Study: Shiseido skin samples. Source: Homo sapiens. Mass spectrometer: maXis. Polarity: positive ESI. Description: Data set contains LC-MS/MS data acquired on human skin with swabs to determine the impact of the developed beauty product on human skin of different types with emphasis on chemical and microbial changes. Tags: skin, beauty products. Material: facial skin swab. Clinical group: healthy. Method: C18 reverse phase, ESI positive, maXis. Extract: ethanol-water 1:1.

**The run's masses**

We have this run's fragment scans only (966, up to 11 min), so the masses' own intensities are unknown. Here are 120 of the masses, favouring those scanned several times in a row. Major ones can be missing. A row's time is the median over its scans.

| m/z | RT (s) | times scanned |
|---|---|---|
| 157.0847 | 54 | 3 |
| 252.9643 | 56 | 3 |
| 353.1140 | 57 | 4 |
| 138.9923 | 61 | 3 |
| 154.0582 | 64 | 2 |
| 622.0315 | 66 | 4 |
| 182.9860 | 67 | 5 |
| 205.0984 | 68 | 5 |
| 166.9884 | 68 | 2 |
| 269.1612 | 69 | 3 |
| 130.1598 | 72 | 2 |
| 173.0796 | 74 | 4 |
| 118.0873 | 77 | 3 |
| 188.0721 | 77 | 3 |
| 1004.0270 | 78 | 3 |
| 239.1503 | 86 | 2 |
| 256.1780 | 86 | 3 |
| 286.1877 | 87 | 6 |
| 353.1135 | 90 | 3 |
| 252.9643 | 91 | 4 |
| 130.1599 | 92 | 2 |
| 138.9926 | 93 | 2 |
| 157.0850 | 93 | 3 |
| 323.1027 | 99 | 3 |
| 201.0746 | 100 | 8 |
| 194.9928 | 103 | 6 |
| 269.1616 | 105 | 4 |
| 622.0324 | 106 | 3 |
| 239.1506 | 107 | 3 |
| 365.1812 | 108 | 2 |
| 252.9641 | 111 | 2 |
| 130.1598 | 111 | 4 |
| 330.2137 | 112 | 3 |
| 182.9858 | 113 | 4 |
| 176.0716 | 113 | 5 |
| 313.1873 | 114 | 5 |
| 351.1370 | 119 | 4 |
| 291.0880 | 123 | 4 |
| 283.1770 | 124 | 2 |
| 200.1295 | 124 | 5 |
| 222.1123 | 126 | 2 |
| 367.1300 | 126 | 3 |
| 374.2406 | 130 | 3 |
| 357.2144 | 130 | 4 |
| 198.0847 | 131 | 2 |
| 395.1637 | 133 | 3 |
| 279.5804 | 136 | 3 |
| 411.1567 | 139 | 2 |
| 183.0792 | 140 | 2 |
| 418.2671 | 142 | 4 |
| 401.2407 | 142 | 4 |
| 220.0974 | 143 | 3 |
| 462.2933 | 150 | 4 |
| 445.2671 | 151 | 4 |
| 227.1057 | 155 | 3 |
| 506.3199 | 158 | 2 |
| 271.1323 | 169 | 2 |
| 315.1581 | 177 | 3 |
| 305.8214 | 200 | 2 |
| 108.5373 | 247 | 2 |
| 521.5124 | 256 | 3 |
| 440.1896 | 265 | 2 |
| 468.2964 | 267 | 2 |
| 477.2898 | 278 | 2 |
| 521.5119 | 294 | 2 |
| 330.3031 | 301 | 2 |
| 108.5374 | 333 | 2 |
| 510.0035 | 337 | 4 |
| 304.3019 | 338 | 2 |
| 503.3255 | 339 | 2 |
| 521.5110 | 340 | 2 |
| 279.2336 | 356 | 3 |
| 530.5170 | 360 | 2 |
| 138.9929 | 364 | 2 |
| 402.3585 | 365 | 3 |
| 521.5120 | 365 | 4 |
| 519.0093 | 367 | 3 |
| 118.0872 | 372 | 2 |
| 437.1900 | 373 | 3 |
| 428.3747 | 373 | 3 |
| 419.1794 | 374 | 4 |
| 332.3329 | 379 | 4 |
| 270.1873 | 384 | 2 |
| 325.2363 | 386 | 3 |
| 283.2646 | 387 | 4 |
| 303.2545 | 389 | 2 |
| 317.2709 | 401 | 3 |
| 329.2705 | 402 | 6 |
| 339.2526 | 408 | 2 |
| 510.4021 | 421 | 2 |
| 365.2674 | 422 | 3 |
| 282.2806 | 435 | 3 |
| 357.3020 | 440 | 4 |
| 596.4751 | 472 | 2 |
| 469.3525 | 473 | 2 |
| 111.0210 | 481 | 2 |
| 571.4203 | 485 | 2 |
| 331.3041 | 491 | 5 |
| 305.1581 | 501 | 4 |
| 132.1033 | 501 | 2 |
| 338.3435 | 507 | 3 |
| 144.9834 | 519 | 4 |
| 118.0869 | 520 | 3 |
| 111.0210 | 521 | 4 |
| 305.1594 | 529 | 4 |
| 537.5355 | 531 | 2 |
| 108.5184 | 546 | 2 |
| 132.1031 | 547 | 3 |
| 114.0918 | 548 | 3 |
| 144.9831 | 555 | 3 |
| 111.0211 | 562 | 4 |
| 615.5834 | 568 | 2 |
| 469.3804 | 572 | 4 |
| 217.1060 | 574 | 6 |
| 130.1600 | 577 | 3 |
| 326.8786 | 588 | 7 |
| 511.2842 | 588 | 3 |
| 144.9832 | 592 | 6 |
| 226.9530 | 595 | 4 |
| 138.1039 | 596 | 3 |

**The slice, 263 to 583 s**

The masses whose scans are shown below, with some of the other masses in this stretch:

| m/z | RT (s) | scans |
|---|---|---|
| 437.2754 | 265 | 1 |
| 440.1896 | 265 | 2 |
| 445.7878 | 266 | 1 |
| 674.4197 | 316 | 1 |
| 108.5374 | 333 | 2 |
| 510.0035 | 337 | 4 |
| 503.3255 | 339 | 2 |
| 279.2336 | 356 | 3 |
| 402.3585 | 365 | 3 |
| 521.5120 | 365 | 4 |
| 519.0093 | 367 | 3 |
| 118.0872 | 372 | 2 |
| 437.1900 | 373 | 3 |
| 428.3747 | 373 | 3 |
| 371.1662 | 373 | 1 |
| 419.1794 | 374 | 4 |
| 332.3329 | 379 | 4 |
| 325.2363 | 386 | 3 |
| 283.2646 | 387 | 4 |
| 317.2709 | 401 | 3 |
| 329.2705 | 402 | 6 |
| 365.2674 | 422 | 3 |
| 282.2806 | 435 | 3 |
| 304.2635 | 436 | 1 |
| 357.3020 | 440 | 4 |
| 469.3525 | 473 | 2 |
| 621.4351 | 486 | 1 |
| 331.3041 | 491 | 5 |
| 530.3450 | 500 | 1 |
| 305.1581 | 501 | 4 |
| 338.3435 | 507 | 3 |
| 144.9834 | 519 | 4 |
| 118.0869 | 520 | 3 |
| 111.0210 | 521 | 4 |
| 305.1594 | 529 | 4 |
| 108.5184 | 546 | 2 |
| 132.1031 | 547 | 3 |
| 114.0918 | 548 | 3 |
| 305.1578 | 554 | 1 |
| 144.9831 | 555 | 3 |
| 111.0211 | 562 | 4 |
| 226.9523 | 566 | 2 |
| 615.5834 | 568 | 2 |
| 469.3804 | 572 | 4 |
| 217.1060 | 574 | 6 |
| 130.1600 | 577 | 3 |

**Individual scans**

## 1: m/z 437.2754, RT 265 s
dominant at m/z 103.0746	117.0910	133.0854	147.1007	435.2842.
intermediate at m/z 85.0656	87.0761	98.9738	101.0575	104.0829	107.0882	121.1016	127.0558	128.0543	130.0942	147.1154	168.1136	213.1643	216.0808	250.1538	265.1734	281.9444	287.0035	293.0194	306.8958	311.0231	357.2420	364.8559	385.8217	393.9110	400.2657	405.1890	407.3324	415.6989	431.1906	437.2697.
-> Fragments with one fitting formula: 104.0829 C3H10N3O+.

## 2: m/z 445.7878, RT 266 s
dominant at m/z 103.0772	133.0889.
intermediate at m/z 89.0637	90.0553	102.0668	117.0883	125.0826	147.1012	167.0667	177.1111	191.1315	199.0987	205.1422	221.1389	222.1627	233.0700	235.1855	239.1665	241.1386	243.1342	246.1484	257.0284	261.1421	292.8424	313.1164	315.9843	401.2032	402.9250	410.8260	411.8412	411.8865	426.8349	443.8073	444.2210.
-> Fragments with one fitting formula: 103.0772 C5H11O2+, 90.0553 C3H8NO2+.

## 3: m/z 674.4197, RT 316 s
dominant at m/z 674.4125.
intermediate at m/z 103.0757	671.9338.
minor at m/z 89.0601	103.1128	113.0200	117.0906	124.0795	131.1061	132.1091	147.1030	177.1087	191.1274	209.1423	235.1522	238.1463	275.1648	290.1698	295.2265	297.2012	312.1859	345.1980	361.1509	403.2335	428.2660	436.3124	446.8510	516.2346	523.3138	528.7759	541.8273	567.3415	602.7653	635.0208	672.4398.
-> Fragments with one fitting formula: 103.1128 C6H15O+, 89.0601 C4H9O2+.

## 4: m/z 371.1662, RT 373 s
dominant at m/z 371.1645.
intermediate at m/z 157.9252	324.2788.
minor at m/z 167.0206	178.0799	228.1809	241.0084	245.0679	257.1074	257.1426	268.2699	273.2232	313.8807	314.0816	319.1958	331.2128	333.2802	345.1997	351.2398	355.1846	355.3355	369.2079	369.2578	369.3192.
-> Best ion formula, uncertain: C25H23O3+. May be an in-source fragment. Much of the strong signal is not assigned to this ion.

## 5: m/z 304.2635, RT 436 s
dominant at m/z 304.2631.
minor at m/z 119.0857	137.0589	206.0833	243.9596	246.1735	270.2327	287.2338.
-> The ion is C18H35NNaO+. This ion alone may not settle the call.

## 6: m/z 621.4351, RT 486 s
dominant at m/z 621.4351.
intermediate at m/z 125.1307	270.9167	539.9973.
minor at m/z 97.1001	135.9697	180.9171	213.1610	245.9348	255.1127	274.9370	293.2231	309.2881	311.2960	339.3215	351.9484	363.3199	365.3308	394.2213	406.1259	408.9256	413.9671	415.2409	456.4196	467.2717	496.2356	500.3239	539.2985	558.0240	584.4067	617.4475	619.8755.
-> Fragments with one fitting formula: 125.1307 C9H17+, 97.1001 C7H13+.

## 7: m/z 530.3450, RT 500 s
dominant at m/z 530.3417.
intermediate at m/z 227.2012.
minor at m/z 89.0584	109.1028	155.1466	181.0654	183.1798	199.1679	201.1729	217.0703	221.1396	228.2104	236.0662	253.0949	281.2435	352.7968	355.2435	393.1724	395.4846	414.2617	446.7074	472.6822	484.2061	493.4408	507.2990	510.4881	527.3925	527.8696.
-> Fragments with one fitting formula: 109.1028 C8H13+, 89.0584 C4H9O2+.

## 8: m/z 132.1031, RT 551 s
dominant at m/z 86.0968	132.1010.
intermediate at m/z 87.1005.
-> Losses from the precursor: CH2O2 to 86.0968. [M+H]+ of C6H13NO2; a weak lead is Leucine, CC(C)CC(N)C(=O)O or something close to it. Likely class: Carboxylic acids and derivatives. A better scan would help confirm this.

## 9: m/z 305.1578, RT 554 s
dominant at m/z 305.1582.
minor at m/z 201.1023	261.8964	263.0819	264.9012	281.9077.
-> The ion is C12H26NaO7+. This ion alone may not settle the call.

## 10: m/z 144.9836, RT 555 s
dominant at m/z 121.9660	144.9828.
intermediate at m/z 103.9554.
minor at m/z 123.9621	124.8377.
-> Likely inorganic or metal-containing ion.

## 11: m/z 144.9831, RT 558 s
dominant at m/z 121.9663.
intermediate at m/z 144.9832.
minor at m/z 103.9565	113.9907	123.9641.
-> Best ion formula, uncertain: C5H2N2NaS+. A better scan would help confirm this. Much of the strong signal is not assigned to this ion.

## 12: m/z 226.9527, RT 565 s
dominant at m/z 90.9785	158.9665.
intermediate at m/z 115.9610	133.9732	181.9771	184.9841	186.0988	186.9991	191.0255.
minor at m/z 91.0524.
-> Likely salt cluster ion. A better scan would help confirm this.

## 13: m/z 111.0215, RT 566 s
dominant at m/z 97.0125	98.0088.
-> Best ion formula, uncertain: C2H8O3P+. A better scan would help confirm this.

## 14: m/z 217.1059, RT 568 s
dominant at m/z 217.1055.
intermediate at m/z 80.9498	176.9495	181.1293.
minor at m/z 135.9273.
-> Likely inorganic or metal-containing ion. A better scan would help confirm this.

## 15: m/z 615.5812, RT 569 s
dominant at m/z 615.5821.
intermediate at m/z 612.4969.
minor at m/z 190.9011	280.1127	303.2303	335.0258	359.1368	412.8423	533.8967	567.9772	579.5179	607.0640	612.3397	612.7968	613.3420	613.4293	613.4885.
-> Best ion formula, uncertain: C38H76N2NaO2+. This ion alone may not settle the call.

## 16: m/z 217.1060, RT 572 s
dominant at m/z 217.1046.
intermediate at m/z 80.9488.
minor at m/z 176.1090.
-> Likely inorganic or metal-containing ion. A better scan would help confirm this.

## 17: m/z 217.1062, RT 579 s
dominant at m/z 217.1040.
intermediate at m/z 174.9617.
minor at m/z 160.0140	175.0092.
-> Likely inorganic or metal-containing ion. A better scan would help confirm this.

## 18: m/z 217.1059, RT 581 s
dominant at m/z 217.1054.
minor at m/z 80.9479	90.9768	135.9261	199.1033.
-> Likely inorganic or metal-containing ion. A better scan would help confirm this.

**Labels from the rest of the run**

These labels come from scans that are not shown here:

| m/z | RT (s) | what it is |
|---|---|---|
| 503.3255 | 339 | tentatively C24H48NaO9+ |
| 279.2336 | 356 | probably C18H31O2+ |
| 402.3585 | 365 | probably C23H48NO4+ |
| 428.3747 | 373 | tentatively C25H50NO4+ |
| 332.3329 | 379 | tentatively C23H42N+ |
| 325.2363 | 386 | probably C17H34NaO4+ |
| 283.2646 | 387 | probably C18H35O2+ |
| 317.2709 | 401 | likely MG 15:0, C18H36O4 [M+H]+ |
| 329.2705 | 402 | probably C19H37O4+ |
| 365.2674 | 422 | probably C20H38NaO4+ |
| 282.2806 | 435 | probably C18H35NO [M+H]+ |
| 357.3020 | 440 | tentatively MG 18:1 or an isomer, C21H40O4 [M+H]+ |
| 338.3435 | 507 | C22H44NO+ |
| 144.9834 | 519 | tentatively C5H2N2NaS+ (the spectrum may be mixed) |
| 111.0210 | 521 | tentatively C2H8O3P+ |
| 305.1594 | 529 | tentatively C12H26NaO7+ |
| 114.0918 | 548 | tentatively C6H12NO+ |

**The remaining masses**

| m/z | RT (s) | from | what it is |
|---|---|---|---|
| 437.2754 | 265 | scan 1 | no label |
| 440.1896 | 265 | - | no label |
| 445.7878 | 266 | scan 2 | no label |
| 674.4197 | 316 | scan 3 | no label |
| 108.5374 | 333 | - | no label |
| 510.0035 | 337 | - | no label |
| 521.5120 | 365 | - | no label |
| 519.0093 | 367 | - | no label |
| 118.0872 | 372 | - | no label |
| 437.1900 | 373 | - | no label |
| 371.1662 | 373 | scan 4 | tentatively C25H23O3+ (the spectrum may be mixed) |
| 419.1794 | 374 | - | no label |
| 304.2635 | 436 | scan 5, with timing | probably [M+Na]+ of the molecule that gives 282.2806 (C18H35NO) |
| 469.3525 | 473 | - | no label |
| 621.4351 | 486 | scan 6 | no label |
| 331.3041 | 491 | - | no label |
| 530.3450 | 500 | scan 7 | no label |
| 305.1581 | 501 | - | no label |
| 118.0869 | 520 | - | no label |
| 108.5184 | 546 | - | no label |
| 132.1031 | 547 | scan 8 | tentatively Leucine or an isomer, C6H13NO2 [M+H]+ |
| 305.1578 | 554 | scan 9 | probably C12H26NaO7+ |
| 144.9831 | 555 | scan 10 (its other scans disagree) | probably an inorganic or metal-containing ion |
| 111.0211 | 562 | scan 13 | tentatively C2H8O3P+ |
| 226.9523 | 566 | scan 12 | probably a salt cluster ion |
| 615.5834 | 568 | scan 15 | tentatively C38H76N2NaO2+ |
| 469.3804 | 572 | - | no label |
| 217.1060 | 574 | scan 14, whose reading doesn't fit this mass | no label |
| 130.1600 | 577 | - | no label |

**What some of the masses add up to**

- At 435 s, 2 masses probably come from one molecule, C18H35NO: 282.2806 [M+H]+ and 304.2635 [M+Na]+.